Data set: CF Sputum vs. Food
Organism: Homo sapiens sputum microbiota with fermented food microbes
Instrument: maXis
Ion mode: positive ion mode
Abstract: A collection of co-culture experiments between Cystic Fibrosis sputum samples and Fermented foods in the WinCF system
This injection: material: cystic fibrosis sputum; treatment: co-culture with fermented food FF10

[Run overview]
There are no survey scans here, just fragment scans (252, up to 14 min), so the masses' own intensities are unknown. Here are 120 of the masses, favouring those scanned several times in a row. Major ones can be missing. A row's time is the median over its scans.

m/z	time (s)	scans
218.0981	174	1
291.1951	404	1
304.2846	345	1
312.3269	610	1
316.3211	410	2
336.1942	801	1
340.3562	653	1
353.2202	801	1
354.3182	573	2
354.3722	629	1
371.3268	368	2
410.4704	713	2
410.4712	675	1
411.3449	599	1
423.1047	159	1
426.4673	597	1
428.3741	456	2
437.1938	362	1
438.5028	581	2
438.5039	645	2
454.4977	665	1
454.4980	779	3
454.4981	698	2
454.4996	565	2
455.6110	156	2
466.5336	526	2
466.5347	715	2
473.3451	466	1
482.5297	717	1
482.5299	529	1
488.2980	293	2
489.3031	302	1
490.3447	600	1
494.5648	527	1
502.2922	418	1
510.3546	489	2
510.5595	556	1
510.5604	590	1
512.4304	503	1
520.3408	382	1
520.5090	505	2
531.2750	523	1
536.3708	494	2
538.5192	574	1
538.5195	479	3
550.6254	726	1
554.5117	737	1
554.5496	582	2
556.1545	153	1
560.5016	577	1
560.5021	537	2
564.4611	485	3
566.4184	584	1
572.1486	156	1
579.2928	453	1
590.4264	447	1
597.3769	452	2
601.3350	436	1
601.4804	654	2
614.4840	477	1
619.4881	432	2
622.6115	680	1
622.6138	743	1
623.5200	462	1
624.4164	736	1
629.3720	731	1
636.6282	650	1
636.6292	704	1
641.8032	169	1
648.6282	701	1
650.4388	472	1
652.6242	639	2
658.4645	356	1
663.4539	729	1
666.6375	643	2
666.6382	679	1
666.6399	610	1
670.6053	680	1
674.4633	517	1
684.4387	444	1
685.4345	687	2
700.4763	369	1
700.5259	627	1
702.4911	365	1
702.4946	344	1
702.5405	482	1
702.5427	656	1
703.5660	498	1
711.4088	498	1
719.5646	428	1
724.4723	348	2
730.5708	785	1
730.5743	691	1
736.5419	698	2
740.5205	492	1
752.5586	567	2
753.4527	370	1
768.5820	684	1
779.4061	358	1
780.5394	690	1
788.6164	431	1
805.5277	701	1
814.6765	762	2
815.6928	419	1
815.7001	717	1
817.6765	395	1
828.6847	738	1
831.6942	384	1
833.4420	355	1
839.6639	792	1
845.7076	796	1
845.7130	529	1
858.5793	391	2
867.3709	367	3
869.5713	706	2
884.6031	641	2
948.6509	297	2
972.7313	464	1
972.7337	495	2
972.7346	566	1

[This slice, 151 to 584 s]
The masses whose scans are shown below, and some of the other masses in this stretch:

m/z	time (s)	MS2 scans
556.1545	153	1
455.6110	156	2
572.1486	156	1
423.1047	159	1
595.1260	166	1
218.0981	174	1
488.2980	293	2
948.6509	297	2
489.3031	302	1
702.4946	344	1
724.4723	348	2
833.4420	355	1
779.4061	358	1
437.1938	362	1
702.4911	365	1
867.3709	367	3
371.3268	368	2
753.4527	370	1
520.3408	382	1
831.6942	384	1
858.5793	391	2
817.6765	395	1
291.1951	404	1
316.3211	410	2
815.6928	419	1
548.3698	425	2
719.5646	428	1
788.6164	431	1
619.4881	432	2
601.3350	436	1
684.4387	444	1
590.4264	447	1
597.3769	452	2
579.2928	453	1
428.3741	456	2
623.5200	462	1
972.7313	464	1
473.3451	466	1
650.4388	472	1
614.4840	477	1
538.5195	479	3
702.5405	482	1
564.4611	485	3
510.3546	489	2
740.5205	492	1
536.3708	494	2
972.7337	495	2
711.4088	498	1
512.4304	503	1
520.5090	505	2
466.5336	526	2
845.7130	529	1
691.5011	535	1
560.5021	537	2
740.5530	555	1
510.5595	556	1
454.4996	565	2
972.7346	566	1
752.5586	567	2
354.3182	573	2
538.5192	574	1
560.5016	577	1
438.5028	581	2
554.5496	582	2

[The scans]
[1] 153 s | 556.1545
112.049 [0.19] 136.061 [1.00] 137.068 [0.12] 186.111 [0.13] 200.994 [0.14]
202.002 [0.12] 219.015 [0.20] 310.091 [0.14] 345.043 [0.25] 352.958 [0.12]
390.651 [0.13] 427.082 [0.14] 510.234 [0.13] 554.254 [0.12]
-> Tentative composition C20H27N7O10P+.
Peak assignments: 136.061 = C4H10NO4+; 200.994 = C7H6O5P+; 427.082 = C19H16N4O6P+
Ranked candidates for C20H26N7O10P [M+H]+: Cc1cn(C2CC(OP(=O)(O)OCC3OC(n4cnc5c(N)ncnc54)CC3O)C(CO)O2)c(=O)[nH]c1=O, p=0.42; something else, p=0.58

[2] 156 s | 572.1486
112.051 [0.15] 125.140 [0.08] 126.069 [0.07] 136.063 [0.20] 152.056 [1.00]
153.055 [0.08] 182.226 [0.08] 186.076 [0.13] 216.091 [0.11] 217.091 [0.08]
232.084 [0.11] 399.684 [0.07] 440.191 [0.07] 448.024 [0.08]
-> By mass alone: 153.055 C8H9O3+.

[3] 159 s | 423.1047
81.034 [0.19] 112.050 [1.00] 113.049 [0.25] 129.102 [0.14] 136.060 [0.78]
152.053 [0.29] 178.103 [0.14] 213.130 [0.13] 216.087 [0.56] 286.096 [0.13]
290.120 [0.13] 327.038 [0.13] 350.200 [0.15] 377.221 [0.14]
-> By mass alone: 112.050 C4H6N3O+, 81.034 C5H5O+.

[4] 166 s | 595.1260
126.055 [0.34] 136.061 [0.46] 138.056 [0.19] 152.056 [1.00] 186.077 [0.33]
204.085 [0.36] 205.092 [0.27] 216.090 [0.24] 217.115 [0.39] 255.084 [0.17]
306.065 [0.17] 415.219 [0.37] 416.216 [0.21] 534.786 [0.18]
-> By mass alone: 126.055 C6H8NO2+.

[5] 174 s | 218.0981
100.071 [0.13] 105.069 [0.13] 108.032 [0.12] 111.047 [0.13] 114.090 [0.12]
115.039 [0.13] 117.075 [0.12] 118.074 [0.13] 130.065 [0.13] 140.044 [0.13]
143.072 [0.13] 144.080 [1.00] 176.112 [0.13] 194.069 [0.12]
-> By mass alone: 130.065 C9H8N+.

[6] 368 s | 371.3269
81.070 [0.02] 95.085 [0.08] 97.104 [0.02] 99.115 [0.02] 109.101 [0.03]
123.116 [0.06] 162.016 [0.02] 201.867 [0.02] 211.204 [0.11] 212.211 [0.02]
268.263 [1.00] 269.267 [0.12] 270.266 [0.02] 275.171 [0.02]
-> Ion formula C21H43N2O3+; adduct and structure open. This scan alone may not settle the call.
Peak assignments: 95.085 = C7H11+; 268.263 = C17H34NO+ loss of C4H9NO2

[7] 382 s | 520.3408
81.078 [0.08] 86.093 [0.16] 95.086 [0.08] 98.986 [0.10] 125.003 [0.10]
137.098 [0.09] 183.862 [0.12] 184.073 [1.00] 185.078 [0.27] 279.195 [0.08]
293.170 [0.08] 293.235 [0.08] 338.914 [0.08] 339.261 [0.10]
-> Level 3: LPC 18:2 | C26H50NO7P | [M+H]+.
Peak assignments: 95.086 = C7H11+; 279.195 = C17H27O3+

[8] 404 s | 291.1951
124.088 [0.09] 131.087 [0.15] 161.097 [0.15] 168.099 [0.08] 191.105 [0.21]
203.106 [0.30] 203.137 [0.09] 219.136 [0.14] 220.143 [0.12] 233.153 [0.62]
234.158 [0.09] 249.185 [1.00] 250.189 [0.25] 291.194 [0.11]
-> Ion formula C18H27O3+; adduct and structure open.
Peak assignments: 161.097 = C11H13O+ loss of C7H14O2; 203.106 = C13H15O2+ loss of C5H12O; 233.153 = C15H21O2+ loss of C3H6O; 249.185 = C16H25O2+ loss of C2H2O; 291.194 = C18H27O3+ precursor
Ranked candidates for C18H26O3 [M+H]+: Inocoterone acetate, CCC1=C2CCC3(C)C(OC(C)=O)CCC3C2CCC1=O, p=0.46; something else, p=0.54

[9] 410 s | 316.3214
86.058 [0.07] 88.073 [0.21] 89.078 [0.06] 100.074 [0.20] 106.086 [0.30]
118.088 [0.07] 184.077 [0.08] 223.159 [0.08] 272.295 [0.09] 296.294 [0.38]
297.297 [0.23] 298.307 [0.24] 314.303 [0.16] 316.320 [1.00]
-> Ion formula C19H42NO2+; adduct and structure open.

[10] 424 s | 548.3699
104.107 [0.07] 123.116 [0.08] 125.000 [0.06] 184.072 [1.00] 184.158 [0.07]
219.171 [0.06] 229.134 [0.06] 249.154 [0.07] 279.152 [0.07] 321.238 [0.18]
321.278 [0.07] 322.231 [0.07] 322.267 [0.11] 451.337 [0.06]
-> Level 3: LPC 20:2 | C28H54NO7P | [M+H]+.
Peak assignments: 104.107 = C5H14NO+; 125.000 = C2H6O4P+; 321.278 = C21H37O2+

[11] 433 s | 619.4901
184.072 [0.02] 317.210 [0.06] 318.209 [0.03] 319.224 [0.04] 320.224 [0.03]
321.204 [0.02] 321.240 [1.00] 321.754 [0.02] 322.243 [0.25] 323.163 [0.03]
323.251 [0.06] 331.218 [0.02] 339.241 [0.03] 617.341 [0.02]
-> Tentative composition C36H68NaO6+.
Peak assignments: 317.210 = C18H30NaO3+; 319.224 = C18H32NaO3+; 321.240 = C18H34NaO3+

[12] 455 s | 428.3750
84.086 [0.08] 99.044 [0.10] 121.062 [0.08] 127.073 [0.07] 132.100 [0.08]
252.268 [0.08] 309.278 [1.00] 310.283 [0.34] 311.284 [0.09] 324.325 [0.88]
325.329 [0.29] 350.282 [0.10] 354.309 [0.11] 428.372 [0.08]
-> Ion formula C25H50NO4+; adduct and structure open. This scan alone may not settle the call.
Peak assignments: 99.044 = C5H7O2+; 252.268 = C17H34N+ loss of C8H16O4; 309.278 = C20H37O2+ loss of C5H13NO2; 324.325 = C21H42NO+ loss of C4H8O3; 428.372 = C25H50NO4+ precursor

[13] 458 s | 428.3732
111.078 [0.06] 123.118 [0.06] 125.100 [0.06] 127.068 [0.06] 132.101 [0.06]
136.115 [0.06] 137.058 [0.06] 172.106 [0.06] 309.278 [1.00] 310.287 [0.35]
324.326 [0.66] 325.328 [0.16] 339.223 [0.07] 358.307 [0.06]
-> Ion formula C25H50NO4+; adduct and structure open.
Peak assignments: 123.118 = C9H15+; 309.278 = C20H37O2+ loss of C5H13NO2; 324.326 = C21H42NO+ loss of C4H8O3

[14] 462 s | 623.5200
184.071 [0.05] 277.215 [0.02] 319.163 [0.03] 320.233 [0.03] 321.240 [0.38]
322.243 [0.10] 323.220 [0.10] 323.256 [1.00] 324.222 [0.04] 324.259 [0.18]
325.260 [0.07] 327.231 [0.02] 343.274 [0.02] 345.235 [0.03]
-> Ion formula C36H72NaO6+; adduct and structure open.
Peak assignments: 321.240 = C18H34NaO3+; 323.220 = C17H32NaO4+; 323.256 = C18H36NaO3+

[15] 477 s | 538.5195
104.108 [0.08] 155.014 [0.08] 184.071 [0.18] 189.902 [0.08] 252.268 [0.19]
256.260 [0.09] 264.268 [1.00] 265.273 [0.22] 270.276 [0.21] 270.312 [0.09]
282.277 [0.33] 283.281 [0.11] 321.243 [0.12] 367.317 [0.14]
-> Tentatively the lipid Cer 34:1;O2 (C34H67NO3, [M+H]+).

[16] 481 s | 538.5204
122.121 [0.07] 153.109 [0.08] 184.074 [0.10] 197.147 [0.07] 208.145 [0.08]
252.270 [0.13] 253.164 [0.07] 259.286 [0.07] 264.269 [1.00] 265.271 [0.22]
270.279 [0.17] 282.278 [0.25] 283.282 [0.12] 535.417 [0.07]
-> Cer 18:1;O2/16:0, C34H67NO3, [M+H]+; ceramide by its class-specific fragments.
Peak assignments: 264.269 = C18H34N+; 270.279 = C17H36NO+; 282.278 = C18H36NO+

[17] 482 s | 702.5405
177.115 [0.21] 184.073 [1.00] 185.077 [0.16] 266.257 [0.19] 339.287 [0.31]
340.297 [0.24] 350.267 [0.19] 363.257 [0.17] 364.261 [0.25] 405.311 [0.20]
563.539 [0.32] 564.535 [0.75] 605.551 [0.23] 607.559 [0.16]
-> Level 4: C39H77NO7P+.
Peak assignments: 177.115 = C11H15NO+•; 363.257 = C25H33NO+•; 364.261 = C18H39NO4P+; 563.539 = C37H71O3+ loss of C2H6NO4P; 564.535 = C36H70NO3+ loss of C3H7O4P; 605.551 = C39H73O4+ loss of H4NO3P

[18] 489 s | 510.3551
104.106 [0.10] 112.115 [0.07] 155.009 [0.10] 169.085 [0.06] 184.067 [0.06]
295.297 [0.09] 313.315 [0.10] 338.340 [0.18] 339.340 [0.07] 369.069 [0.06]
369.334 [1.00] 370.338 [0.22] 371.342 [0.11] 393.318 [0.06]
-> Ion formula C25H53NO7P+; adduct and structure open.

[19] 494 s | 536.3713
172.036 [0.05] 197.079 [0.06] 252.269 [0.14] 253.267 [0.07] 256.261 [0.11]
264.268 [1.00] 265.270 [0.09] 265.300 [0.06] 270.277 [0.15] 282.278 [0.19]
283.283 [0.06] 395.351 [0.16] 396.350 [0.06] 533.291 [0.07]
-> Tentative composition C27H55NO7P+.
Peak assignments: 172.036 = C3H11NO5P+; 252.269 = C17H34N+; 264.268 = C18H34N+; 395.351 = C25H47O3+ loss of C2H8NO4P

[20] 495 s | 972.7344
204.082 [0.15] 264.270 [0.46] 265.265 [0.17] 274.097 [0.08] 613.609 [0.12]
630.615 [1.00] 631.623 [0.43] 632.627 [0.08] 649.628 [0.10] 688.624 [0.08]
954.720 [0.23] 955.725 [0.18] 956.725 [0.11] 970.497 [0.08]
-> Ion formula C54H102NO13+; adduct and structure open.

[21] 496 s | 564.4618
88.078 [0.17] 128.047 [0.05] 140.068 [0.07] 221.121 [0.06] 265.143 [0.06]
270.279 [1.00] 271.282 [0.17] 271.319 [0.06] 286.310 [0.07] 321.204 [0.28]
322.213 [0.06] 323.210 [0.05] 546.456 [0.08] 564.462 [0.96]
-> Candidate ion formulas, none certain: C34H62NO5+, score 0.47.

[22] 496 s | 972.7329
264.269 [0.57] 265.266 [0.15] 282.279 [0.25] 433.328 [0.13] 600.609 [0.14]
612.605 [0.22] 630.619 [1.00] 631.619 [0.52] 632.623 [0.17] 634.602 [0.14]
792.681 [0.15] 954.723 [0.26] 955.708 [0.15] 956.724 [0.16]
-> C54H102NO13+; most likely C54H101NO13 as [M+H]+. No structure assigned. Class: Sphingolipids.
Peak assignments: 264.269 = C18H34N+; 282.279 = C18H36NO+; 600.609 = C41H78NO+; 630.619 = C42H80NO2+; 792.681 = C49H92O7+•; 954.723 = C54H100NO12+ loss of H2O; 955.708 = C54H99O13+ loss of NH3

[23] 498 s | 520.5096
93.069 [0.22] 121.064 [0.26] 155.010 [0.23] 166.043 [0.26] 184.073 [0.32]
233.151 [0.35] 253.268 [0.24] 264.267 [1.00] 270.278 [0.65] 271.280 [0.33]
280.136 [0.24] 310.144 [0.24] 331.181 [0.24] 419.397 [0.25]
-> The fragments point to ceramide: Cer 18:1;O2/16:0, C34H67NO3, [M+H-H2O]+.
Peak assignments: 121.064 = C8H9O+

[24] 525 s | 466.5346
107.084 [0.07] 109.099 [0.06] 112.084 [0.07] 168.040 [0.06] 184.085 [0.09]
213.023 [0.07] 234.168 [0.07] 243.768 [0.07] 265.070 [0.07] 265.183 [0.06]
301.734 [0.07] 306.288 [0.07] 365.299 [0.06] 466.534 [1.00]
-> Tentative composition C32H68N+. This scan alone may not settle the call.

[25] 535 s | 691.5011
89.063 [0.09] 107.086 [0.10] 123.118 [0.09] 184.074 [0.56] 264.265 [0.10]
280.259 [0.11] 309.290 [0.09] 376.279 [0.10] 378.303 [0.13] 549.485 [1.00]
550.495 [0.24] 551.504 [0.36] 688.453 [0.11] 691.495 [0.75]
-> By mass alone: 107.086 C8H11+.

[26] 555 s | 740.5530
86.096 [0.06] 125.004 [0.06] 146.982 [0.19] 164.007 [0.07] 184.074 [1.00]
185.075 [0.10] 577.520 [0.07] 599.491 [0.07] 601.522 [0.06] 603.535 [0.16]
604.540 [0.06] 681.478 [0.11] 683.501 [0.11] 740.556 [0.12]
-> By mass alone: 86.096 C5H12N+.

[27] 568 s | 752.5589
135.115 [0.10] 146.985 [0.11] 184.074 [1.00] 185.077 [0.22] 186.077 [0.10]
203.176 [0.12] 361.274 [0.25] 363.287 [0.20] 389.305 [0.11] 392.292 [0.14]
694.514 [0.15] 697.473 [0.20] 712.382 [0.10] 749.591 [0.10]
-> C43H79NO7P+; most likely C43H78NO7P as [M+H]+. No structure assigned.
Peak assignments: 146.985 = C4H4O4P+; 361.274 = C23H37O3+; 389.305 = C25H41O3+; 392.292 = C20H43NO4P+

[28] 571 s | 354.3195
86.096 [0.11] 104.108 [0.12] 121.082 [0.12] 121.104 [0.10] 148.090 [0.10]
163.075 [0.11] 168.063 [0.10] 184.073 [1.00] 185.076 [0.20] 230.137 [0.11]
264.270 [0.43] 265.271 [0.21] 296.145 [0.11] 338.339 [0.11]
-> By mass alone: 104.108 C5H14NO+.

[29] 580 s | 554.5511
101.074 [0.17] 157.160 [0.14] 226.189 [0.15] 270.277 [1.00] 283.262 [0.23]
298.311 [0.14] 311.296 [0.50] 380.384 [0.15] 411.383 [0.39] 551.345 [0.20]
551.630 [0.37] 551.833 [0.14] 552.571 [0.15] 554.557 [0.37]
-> Tentative composition C35H72NO3+.

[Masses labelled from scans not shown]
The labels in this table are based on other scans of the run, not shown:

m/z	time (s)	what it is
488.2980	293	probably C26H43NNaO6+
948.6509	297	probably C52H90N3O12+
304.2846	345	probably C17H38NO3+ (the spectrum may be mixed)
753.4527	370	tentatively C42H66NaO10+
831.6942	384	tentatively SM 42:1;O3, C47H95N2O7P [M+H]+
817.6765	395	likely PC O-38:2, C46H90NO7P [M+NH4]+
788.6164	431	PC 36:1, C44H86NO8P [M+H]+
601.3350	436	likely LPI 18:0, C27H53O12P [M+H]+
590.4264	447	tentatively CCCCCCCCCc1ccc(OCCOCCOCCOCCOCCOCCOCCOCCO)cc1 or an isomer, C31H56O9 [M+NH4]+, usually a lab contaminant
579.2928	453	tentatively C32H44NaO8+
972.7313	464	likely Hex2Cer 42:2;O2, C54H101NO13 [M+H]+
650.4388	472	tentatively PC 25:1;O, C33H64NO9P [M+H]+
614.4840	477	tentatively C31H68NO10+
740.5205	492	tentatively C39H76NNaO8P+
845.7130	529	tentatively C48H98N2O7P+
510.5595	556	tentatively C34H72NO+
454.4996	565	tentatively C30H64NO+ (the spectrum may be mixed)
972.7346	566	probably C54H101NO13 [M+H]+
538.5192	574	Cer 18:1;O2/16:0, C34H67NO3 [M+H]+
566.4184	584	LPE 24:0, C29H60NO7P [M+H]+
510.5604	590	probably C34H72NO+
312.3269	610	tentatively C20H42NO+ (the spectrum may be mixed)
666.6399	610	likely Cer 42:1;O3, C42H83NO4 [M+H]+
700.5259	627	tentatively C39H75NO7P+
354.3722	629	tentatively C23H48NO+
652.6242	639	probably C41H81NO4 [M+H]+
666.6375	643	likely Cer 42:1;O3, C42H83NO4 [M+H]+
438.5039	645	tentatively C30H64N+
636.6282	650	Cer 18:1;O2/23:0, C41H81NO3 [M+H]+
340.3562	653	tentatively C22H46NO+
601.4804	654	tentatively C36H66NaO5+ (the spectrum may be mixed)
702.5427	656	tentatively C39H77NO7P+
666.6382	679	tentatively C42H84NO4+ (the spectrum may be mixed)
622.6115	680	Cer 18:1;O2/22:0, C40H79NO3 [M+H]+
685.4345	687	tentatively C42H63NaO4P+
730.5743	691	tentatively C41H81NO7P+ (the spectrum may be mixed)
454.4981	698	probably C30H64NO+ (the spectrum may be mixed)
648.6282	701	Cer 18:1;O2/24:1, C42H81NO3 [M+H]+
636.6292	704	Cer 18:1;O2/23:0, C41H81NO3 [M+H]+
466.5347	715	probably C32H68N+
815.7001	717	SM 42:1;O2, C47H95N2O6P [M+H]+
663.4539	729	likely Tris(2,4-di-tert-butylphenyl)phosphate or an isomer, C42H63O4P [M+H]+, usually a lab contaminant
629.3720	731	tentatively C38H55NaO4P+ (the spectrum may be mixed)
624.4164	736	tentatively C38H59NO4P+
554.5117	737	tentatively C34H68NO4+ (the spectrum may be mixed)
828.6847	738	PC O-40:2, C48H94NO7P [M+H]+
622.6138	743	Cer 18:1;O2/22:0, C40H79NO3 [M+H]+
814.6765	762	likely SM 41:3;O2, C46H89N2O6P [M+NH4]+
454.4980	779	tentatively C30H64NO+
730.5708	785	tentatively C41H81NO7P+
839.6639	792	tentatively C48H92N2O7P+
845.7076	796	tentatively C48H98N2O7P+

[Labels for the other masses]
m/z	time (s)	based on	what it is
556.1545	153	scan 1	tentatively C20H27N7O10P+
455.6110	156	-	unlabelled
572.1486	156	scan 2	unlabelled
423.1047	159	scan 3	unlabelled
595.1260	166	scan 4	unlabelled
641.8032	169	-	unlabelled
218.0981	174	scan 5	unlabelled
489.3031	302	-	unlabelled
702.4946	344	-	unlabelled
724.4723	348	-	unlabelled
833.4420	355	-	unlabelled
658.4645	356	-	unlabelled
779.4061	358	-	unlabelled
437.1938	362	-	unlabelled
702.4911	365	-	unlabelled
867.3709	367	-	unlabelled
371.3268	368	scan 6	probably C21H43N2O3+
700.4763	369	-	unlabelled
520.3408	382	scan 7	LPC 18:2, C26H50NO7P [M+H]+
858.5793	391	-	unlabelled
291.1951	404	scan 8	C18H27O3+
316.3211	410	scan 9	probably C19H42NO2+
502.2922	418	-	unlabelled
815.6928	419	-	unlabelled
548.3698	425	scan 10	LPC 20:2, C28H54NO7P [M+H]+
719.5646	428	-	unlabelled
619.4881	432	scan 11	tentatively C36H68NaO6+
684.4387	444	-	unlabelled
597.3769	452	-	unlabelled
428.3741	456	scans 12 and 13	probably C25H50NO4+
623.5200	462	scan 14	C36H72NaO6+
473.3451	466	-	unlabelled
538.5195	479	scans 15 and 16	Cer 18:1;O2/16:0, C34H67NO3 [M+H]+
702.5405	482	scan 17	C39H77NO7P+
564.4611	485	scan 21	unlabelled
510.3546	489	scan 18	probably C25H53NO7P+
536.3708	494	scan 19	tentatively C27H55NO7P+
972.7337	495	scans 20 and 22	probably C54H101NO13 [M+H]+
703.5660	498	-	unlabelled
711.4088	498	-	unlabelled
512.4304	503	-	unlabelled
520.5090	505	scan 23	Cer 18:1;O2/16:0, C34H67NO3 [M+H-H2O]+
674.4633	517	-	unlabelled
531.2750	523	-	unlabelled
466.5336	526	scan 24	tentatively C32H68N+
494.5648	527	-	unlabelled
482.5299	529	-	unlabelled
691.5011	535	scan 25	unlabelled
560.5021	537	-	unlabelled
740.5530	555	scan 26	unlabelled
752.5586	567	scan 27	probably C43H78NO7P [M+H]+
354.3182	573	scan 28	unlabelled
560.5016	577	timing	probably [M+Na]+ of the molecule that gives 538.5192 (Cer 18:1;O2/16:0)
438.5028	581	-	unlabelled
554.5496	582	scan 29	tentatively C35H72NO3+
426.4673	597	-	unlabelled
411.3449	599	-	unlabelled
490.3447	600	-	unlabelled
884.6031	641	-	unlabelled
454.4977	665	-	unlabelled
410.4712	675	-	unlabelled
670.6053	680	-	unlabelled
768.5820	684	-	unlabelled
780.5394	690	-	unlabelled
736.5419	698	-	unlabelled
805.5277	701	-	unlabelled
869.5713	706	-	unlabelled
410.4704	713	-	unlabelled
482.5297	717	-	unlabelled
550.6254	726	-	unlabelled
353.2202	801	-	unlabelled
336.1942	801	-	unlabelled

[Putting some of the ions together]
- At 574 s, 2 masses probably come from one molecule, Cer 18:1;O2/16:0 (C34H67NO3): 538.5192 [M+H]+ and 560.5016 [M+Na]+.